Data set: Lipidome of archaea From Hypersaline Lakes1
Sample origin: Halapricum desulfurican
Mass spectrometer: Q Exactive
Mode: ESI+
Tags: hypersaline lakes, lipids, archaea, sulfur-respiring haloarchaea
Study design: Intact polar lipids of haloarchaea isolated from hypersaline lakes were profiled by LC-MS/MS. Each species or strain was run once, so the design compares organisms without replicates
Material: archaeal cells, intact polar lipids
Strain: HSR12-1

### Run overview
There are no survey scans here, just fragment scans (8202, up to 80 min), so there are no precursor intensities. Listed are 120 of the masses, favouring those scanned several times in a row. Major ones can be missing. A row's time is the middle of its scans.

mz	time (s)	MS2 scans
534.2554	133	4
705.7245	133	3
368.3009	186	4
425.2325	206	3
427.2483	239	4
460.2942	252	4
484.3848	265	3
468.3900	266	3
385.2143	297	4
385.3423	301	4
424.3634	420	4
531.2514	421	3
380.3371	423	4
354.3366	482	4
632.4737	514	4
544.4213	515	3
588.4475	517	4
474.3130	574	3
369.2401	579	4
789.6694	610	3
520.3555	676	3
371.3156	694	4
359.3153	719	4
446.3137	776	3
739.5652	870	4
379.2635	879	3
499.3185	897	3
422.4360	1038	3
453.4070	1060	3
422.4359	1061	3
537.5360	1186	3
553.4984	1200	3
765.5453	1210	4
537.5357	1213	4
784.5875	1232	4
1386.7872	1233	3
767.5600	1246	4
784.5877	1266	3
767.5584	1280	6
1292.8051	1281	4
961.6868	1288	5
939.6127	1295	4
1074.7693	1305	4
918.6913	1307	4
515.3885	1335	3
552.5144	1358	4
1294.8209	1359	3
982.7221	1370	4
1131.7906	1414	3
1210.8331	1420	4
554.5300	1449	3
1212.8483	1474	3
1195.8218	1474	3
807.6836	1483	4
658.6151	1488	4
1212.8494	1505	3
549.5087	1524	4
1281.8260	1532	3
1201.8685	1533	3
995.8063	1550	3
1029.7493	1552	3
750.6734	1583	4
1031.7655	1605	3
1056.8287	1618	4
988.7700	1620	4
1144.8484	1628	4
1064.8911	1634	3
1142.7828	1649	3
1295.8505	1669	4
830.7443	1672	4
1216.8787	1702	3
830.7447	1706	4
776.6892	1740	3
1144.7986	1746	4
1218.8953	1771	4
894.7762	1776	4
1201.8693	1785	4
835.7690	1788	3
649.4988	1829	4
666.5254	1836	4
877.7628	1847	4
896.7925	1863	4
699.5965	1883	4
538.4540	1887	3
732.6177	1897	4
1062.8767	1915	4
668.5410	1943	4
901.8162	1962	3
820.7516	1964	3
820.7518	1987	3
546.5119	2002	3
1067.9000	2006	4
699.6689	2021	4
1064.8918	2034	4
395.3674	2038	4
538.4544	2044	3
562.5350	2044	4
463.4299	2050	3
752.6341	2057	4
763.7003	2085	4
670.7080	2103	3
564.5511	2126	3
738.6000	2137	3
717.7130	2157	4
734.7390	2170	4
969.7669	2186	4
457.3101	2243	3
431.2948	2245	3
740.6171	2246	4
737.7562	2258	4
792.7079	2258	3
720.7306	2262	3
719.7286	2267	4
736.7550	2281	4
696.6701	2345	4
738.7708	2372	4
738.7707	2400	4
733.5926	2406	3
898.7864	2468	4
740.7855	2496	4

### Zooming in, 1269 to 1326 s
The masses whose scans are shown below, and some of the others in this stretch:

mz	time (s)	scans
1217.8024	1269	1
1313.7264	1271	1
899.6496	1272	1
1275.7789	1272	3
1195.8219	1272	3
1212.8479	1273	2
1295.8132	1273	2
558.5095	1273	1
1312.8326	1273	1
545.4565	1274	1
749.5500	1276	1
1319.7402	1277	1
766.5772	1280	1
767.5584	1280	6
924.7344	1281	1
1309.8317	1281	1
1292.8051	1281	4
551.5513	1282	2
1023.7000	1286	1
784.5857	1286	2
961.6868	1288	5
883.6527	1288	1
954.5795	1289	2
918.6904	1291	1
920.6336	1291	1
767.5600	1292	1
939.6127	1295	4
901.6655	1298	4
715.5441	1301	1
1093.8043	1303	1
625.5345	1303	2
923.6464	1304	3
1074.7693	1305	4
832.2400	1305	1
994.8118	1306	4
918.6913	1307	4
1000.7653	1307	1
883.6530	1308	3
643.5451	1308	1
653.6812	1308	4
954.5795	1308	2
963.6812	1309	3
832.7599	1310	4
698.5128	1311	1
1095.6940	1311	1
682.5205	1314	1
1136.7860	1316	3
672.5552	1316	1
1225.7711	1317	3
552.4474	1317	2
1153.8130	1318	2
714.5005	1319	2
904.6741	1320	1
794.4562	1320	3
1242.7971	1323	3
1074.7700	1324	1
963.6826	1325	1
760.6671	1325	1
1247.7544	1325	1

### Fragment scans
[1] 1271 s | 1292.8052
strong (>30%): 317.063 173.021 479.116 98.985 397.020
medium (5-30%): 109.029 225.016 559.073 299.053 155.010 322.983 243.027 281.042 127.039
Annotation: By mass alone: 127.039 C6H7O3+, 109.029 C6H5O2+.

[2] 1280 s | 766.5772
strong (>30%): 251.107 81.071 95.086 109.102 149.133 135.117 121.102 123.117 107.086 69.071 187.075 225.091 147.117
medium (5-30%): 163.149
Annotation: C51H76NO4+; most likely C51H72O4 as [M+NH4]+. No structure assigned. (p = 0.92). Likely class: Prenol lipids.
Assigned peaks: m/z 69.071 C5H9+; m/z 81.071 C6H9+; m/z 95.086 C7H11+; m/z 107.086 C8H11+; m/z 109.102 C8H13+; m/z 121.102 C9H13+; m/z 123.117 C9H15+; m/z 135.117 C10H15+; m/z 147.117 C11H15+; m/z 149.133 C11H17+; m/z 163.149 C12H19+

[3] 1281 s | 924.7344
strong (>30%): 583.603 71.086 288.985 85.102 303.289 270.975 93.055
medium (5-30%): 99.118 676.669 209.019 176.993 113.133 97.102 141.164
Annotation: By mass alone: 141.164 C10H21+, 113.133 C8H17+, 99.118 C7H15+, 97.102 C7H13+, 93.055 C3H9O3+, 85.102 C6H13+, 71.086 C5H11+.

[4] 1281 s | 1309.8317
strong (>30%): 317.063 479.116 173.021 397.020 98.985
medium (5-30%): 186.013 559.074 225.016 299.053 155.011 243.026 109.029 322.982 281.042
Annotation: By mass alone: 109.029 C6H5O2+.

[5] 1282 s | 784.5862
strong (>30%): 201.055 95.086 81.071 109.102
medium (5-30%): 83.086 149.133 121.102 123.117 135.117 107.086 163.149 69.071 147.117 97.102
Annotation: Best ion formula, uncertain: C51H78NO5+. (p = 0.58).
Assigned peaks: m/z 69.071 C5H9+; m/z 81.071 C6H9+; m/z 83.086 C6H11+; m/z 95.086 C7H11+; m/z 97.102 C7H13+; m/z 107.086 C8H11+; m/z 109.102 C8H13+; m/z 121.102 C9H13+; m/z 123.117 C9H15+; m/z 135.117 C10H15+; m/z 147.117 C11H15+; m/z 149.133 C11H17+; m/z 163.149 C12H19+; m/z 201.055 C12H9O3+

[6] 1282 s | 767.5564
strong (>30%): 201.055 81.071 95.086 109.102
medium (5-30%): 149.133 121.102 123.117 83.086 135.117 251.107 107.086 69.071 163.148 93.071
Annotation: By mass alone: 135.117 C10H15+, 123.117 C9H15+, 121.102 C9H13+, 109.102 C8H13+, 107.086 C8H11+, 95.086 C7H11+, 93.071 C7H9+, 83.086 C6H11+, 81.071 C6H9+.

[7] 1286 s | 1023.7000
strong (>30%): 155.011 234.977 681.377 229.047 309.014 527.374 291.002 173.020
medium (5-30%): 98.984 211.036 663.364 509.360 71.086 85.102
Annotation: By mass alone: 85.102 C6H13+, 71.086 C5H11+.

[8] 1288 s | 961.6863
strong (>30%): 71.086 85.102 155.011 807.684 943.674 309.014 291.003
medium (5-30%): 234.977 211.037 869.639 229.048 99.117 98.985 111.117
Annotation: By mass alone: 111.117 C8H15+, 99.117 C7H15+, 85.102 C6H13+, 71.086 C5H11+.

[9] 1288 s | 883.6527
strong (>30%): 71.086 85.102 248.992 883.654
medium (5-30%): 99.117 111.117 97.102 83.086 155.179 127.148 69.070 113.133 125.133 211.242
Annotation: By mass alone: 127.148 C9H19+, 125.133 C9H17+, 113.133 C8H17+, 111.117 C8H15+, 99.117 C7H15+, 97.102 C7H13+, 85.102 C6H13+, 83.086 C6H11+, 71.086 C5H11+, 69.070 C5H9+.

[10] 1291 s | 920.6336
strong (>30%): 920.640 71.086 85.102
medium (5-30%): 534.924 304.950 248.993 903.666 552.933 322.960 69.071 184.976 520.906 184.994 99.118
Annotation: By mass alone: 99.118 C7H15+, 85.102 C6H13+, 71.086 C5H11+, 69.071 C5H9+.

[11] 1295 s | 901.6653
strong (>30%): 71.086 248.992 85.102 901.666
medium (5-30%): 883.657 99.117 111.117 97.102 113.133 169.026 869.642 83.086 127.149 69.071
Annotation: [M+H]+ of C47H98O11P2; a weak lead is PGP-Me, COP(=O)(O)OCC(O)COP(=O)(O)OCC(COCCC(C)CCCC(C)CCCC(C)CCCC(C)C)OCCC(C)CCCC(C)CCCC(C)CCCC(C)C or something close to it. (p = 0.54).
Assigned peaks: m/z 69.071 C5H9+; m/z 71.086 C5H11+; m/z 83.086 C6H11+; m/z 85.102 C6H13+; m/z 97.102 C7H13+; m/z 99.117 C7H15+; m/z 111.117 C8H15+; m/z 113.133 C8H17+; m/z 127.149 C9H19+; m/z 169.026 C4H10O5P+; m/z 869.642 C46H95O10P2+ (CH4O lost); m/z 883.657 C47H97O10P2+ (H2O lost); m/z 901.666 C47H99O11P2+ (precursor)

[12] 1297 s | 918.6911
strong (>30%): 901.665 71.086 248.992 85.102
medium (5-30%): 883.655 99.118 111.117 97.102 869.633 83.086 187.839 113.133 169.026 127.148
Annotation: Best ion formula, uncertain: C47H102NO11P2+. Another ion of the same compound would help confirm this. (p = 0.82).
Assigned peaks: m/z 71.086 C5H11+; m/z 83.086 C6H11+; m/z 85.102 C6H13+; m/z 97.102 C7H13+; m/z 99.118 C7H15+; m/z 111.117 C8H15+; m/z 113.133 C8H17+; m/z 127.148 C9H19+; m/z 169.026 C4H10O5P+

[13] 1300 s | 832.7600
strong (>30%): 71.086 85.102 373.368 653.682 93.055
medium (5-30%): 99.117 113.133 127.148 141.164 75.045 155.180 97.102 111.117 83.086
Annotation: [M+NH4]+ of C49H98O8; a weak lead is CC(C)CCCC(C)CCCC(C)CCCC(C)CCOCC(COC1OC(CO)C(O)C(O)C1O)OCCC(C)CCCC(C)CCCC(C)CCCC(C)C or something close to it. (p = 0.52).
Assigned peaks: m/z 71.086 C5H11+; m/z 75.045 C3H7O2+; m/z 83.086 C6H11+; m/z 85.102 C6H13+; m/z 93.055 C3H9O3+; m/z 97.102 C7H13+; m/z 99.117 C7H15+; m/z 111.117 C8H15+; m/z 113.133 C8H17+; m/z 127.148 C9H19+; m/z 141.164 C10H21+; m/z 155.180 C11H23+
Candidates for C49H98O8 [M+NH4]+, with the chance of each: CC(C)CCCC(C)CCCC(C)CCCC(C)CCOCC(COC1OC(CO)C(O)C(O)C1O)OCCC(C)CCCC(C)CCCC(C)CCCC(C)C (0.26); CC(C)CCCC(C)CCCC(C)CCCC(C)CCOCC(COC1OC(C(O)CO)C(O)C1O)OCCC(C)CCCC(C)CCCC(C)CCCC(C)C (0.19); CC(C)CCCC(C)CCCC(C)CCCC(C)CCOCC(COCCC(C)CCCC(C)CCCC(C)CCCC(C)C)OC1OC(CO)C(O)C(O)C1O (0.09); not listed (0.46)

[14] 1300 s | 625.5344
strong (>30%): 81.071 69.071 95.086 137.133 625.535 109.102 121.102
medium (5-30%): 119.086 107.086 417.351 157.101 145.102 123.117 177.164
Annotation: Best ion formula, uncertain: C45H69O+. (p = 0.58).
Assigned peaks: m/z 69.071 C5H9+; m/z 81.071 C6H9+; m/z 95.086 C7H11+; m/z 107.086 C8H11+; m/z 109.102 C8H13+; m/z 119.086 C9H11+; m/z 121.102 C9H13+; m/z 123.117 C9H15+; m/z 137.133 C10H17+; m/z 145.102 C11H13+; m/z 157.101 C12H13+; m/z 177.164 C13H21+; m/z 625.535 C45H69O+ (precursor)

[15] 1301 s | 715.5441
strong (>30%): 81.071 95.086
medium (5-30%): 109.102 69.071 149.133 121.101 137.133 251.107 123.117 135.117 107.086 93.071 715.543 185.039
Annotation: Best ion formula, uncertain: C51H71O2+. (p = 0.63).
Assigned peaks: m/z 69.071 C5H9+; m/z 81.071 C6H9+; m/z 93.071 C7H9+; m/z 95.086 C7H11+; m/z 107.086 C8H11+; m/z 109.102 C8H13+; m/z 121.101 C9H13+; m/z 123.117 C9H15+; m/z 135.117 C10H15+; m/z 137.133 C10H17+; m/z 149.133 C11H17+; m/z 251.107 C17H15O2+; m/z 715.543 C51H71O2+ (precursor)

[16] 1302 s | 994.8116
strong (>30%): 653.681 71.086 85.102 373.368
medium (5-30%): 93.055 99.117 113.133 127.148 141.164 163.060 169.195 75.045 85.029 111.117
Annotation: Best ion formula, uncertain: C55H112NO13+. (p = 0.52).
Assigned peaks: m/z 71.086 C5H11+; m/z 75.045 C3H7O2+; m/z 85.029 C4H5O2+; m/z 85.102 C6H13+; m/z 93.055 C3H9O3+; m/z 99.117 C7H15+; m/z 111.117 C8H15+; m/z 113.133 C8H17+; m/z 127.148 C9H19+; m/z 141.164 C10H21+; m/z 163.060 C6H11O5+
Candidates for C55H108O13 [M+NH4]+, with the chance of each: CC(C)CCCC(C)CCCC(C)CCCC(C)CCOCC(COC1OC(COC2OC(CO)C(O)C(O)C2O)C(O)C(O)C1O)OCCC(C)CCCC(C)CCCC(C)CCCC(C)C (0.18); CC(C)CCCC(C)CCCC(C)CCCC(C)CCOCC(COC1OC(CO)C(OC2OC(CO)C(O)C(O)C2O)C(O)C1O)OCCC(C)CCCC(C)CCCC(C)CCCC(C)C (0.05); CC(C)CCCC(C)CCCC(C)CCCC(C)CCOCC(COCCC(C)CCCC(C)CCCC(C)CCCC(C)C)OC1OC(CO)C(OC2OC(CO)C(O)C(O)C2O)C(O)C1O (0.04); CC(C)CCCC(C)CCCC(C)CCCC(C)CCOCC(COC1OC(C(O)COC2OC(C(O)CO)C(O)C2O)C(O)C1O)OCCC(C)CCCC(C)CCCC(C)CCCC(C)C (0.03); not listed (0.70)

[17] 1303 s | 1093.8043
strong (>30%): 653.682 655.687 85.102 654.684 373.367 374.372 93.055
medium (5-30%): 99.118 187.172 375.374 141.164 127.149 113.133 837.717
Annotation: By mass alone: 141.164 C10H21+, 127.149 C9H19+, 113.133 C8H17+, 99.118 C7H15+, 93.055 C3H9O3+, 85.102 C6H13+.

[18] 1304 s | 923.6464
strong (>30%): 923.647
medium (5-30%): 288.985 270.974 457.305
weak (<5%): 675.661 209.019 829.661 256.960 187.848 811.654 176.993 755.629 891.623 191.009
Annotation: Ion formula C47H98NaO11P2+; adduct and structure open.

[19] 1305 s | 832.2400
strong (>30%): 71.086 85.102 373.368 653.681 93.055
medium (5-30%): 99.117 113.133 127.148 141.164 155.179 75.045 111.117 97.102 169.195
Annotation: Likely siloxane background ion. This scan alone may not settle the call. (p = 0.93)

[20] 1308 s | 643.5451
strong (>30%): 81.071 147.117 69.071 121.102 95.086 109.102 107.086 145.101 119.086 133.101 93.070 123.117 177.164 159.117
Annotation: By mass alone: 123.117 C9H15+, 121.102 C9H13+, 119.086 C9H11+, 109.102 C8H13+, 107.086 C8H11+, 95.086 C7H11+, 93.070 C7H9+, 81.071 C6H9+.

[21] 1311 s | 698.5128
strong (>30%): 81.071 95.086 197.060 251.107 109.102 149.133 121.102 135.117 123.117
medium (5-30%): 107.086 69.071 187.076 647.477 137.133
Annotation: Best ion formula, uncertain: C39H73NO7P+. (p = 0.58).
Assigned peaks: m/z 69.071 C5H9+; m/z 81.071 C6H9+; m/z 95.086 C7H11+; m/z 107.086 C8H11+; m/z 109.102 C8H13+; m/z 121.102 C9H13+; m/z 123.117 C9H15+; m/z 135.117 C10H15+; m/z 137.133 C10H17+; m/z 149.133 C11H17+; m/z 187.076 C12H11O2+; m/z 197.060 C13H9O2+; m/z 251.107 C17H15O2+

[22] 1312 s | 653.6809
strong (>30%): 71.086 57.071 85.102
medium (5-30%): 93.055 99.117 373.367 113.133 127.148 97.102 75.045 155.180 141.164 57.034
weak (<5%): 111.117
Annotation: [M+H]+ of C43H88O3; a weak lead is Archaeol, CC(C)CCCC(C)CCCC(C)CCCC(C)CCOCC(CO)OCCC(C)CCCC(C)CCCC(C)CCCC(C)C or something close to it. (p = 0.52). Likely class: Prenol lipids.
Assigned peaks: m/z 57.034 C3H5O+; m/z 57.071 C4H9+; m/z 71.086 C5H11+; m/z 75.045 C3H7O2+; m/z 85.102 C6H13+; m/z 93.055 C3H9O3+; m/z 97.102 C7H13+; m/z 99.117 C7H15+; m/z 111.117 C8H15+; m/z 113.133 C8H17+; m/z 127.148 C9H19+; m/z 141.164 C10H21+; m/z 155.180 C11H23+
Candidates for C43H88O3 [M+H]+, with the chance of each: Archaeol, CC(C)CCCC(C)CCCC(C)CCCC(C)CCOCC(CO)OCCC(C)CCCC(C)CCCC(C)CCCC(C)C (0.33); 1,3-bis(3,7,11,15-tetramethylhexadecoxy)propan-2-ol, CC(C)CCCC(C)CCCC(C)CCCC(C)CCOCC(O)COCCC(C)CCCC(C)CCCC(C)CCCC(C)C (0.07); not listed (0.60)

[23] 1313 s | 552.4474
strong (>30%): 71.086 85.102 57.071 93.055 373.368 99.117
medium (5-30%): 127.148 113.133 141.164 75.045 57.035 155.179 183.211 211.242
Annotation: Probably MGMG O-20:0, C29H58O8, as [M+NH4]+. (p = 0.90).
Assigned peaks: m/z 57.035 C3H5O+; m/z 57.071 C4H9+; m/z 71.086 C5H11+; m/z 75.045 C3H7O2+; m/z 85.102 C6H13+; m/z 93.055 C3H9O3+; m/z 99.117 C7H15+; m/z 113.133 C8H17+; m/z 127.148 C9H19+; m/z 141.164 C10H21+; m/z 155.179 C11H23+; m/z 183.211 C13H27+; m/z 211.242 C15H31+

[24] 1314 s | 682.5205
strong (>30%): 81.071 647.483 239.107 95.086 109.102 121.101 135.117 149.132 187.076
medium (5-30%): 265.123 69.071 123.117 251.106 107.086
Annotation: C46H68NO3+; most likely C46H64O3 as [M+NH4]+. No structure assigned. (p = 0.95). Likely class: Prenol lipids.
Assigned peaks: m/z 69.071 C5H9+; m/z 81.071 C6H9+; m/z 95.086 C7H11+; m/z 107.086 C8H11+; m/z 109.102 C8H13+; m/z 121.101 C9H13+; m/z 123.117 C9H15+; m/z 135.117 C10H15+; m/z 149.132 C11H17+; m/z 187.076 C12H11O2+; m/z 239.107 C16H15O2+

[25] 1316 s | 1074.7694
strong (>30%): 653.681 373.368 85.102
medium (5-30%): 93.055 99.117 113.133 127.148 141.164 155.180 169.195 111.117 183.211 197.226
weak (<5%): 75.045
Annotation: By mass alone: 127.148 C9H19+, 113.133 C8H17+, 111.117 C8H15+, 99.117 C7H15+, 93.055 C3H9O3+, 85.102 C6H13+.

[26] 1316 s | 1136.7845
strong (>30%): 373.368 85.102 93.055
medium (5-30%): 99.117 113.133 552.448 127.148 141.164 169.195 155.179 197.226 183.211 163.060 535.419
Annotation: By mass alone: 127.148 C9H19+, 113.133 C8H17+, 99.117 C7H15+, 93.055 C3H9O3+, 85.102 C6H13+.

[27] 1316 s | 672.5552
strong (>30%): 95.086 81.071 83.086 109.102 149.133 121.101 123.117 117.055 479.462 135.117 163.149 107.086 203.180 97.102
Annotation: Tentative formulas, best first: C42H74NO5+, score 0.24. By mass alone: 163.149 C12H19+, 149.133 C11H17+, 123.117 C9H15+, 121.101 C9H13+, 117.055 C5H9O3+, 109.102 C8H13+, 107.086 C8H11+, 97.102 C7H13+, 95.086 C7H11+, 83.086 C6H11+, 81.071 C6H9+.

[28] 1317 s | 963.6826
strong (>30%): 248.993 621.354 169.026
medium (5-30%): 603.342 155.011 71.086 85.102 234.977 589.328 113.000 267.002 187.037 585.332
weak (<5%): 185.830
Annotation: By mass alone: 85.102 C6H13+, 71.086 C5H11+.

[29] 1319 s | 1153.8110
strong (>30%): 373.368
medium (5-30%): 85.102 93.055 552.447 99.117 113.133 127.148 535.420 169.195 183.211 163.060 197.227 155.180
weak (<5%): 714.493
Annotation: By mass alone: 155.180 C11H23+, 127.148 C9H19+, 113.133 C8H17+, 99.117 C7H15+, 93.055 C3H9O3+, 85.102 C6H13+.

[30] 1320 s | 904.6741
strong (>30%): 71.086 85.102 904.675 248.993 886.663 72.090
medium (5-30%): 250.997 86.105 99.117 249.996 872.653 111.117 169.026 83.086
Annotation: Losses from the precursor: CH4O to 872.653. By mass alone: 111.117 C8H15+, 99.117 C7H15+, 85.102 C6H13+, 83.086 C6H11+.

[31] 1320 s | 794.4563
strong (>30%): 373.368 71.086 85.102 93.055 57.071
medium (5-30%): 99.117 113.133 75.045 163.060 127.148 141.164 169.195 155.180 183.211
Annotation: By mass alone: 169.195 C12H25+, 141.164 C10H21+, 127.148 C9H19+, 113.133 C8H17+, 99.117 C7H15+, 93.055 C3H9O3+, 85.102 C6H13+, 75.045 C3H7O2+, 71.086 C5H11+.

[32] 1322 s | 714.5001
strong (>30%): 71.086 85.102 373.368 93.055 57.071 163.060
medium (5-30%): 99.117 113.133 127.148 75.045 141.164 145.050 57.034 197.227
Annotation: By mass alone: 141.164 C10H21+, 127.148 C9H19+, 113.133 C8H17+, 99.117 C7H15+, 93.055 C3H9O3+, 85.102 C6H13+, 75.045 C3H7O2+.

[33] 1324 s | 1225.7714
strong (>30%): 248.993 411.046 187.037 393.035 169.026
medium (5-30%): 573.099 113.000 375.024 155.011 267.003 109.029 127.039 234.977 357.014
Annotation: By mass alone: 127.039 C6H7O3+, 109.029 C6H5O2+.

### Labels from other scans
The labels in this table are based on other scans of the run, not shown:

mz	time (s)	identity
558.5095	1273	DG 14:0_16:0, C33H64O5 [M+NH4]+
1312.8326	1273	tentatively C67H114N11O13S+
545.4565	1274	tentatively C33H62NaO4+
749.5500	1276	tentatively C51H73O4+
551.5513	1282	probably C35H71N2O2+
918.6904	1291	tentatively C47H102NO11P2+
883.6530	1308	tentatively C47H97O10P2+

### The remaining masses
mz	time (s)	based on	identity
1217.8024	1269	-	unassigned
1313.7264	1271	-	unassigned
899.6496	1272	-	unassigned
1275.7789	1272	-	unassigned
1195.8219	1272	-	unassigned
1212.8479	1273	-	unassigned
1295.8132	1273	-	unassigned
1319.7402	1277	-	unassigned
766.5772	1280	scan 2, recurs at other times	probably C51H72O4 [M+NH4]+ (perhaps background, or a peak's tail)
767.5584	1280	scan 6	unassigned
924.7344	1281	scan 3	unassigned
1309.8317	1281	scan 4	unassigned
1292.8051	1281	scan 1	unassigned
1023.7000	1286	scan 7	unassigned
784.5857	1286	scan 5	tentatively C51H78NO5+
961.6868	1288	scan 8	unassigned
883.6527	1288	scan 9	unassigned
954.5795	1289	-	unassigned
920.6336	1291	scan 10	unassigned
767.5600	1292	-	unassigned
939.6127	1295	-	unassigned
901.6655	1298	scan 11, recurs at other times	tentatively PGP-Me or an isomer, C47H98O11P2 [M+H]+ (perhaps background, or a peak's tail)
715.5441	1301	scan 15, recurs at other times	tentatively C51H71O2+ (perhaps background, or a peak's tail)
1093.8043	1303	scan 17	unassigned
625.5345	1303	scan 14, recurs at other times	tentatively C45H69O+ (perhaps background, or a peak's tail)
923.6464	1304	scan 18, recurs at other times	probably C47H98NaO11P2+ (perhaps background, or a peak's tail)
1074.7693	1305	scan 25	unassigned
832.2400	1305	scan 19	probably a siloxane background ion
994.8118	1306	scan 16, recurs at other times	tentatively C55H112NO13+ (perhaps background, or a peak's tail)
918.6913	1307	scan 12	tentatively C47H102NO11P2+
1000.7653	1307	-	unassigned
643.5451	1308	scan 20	unassigned
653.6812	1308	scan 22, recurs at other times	tentatively Archaeol or an isomer, C43H88O3 [M+H]+ (perhaps background, or a peak's tail)
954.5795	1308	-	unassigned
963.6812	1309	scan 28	unassigned
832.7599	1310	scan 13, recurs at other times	tentatively CC(C)CCCC(C)CCCC(C)CCCC(C)CCOCC(COC1OC(CO)C(O)C(O)C1O)OCCC(C)CCCC(C)CCCC(C)CCCC(C)C or an isomer, C49H98O8 [M+NH4]+ (perhaps background, or a peak's tail)
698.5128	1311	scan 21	tentatively C39H73NO7P+
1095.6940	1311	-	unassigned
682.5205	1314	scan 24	probably C46H64O3 [M+NH4]+
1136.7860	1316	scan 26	unassigned
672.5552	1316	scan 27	unassigned
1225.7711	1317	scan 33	unassigned
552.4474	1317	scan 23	likely MGMG O-20:0, C29H58O8 [M+NH4]+
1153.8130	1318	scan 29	unassigned
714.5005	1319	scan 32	unassigned
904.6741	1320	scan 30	unassigned
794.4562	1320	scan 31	unassigned
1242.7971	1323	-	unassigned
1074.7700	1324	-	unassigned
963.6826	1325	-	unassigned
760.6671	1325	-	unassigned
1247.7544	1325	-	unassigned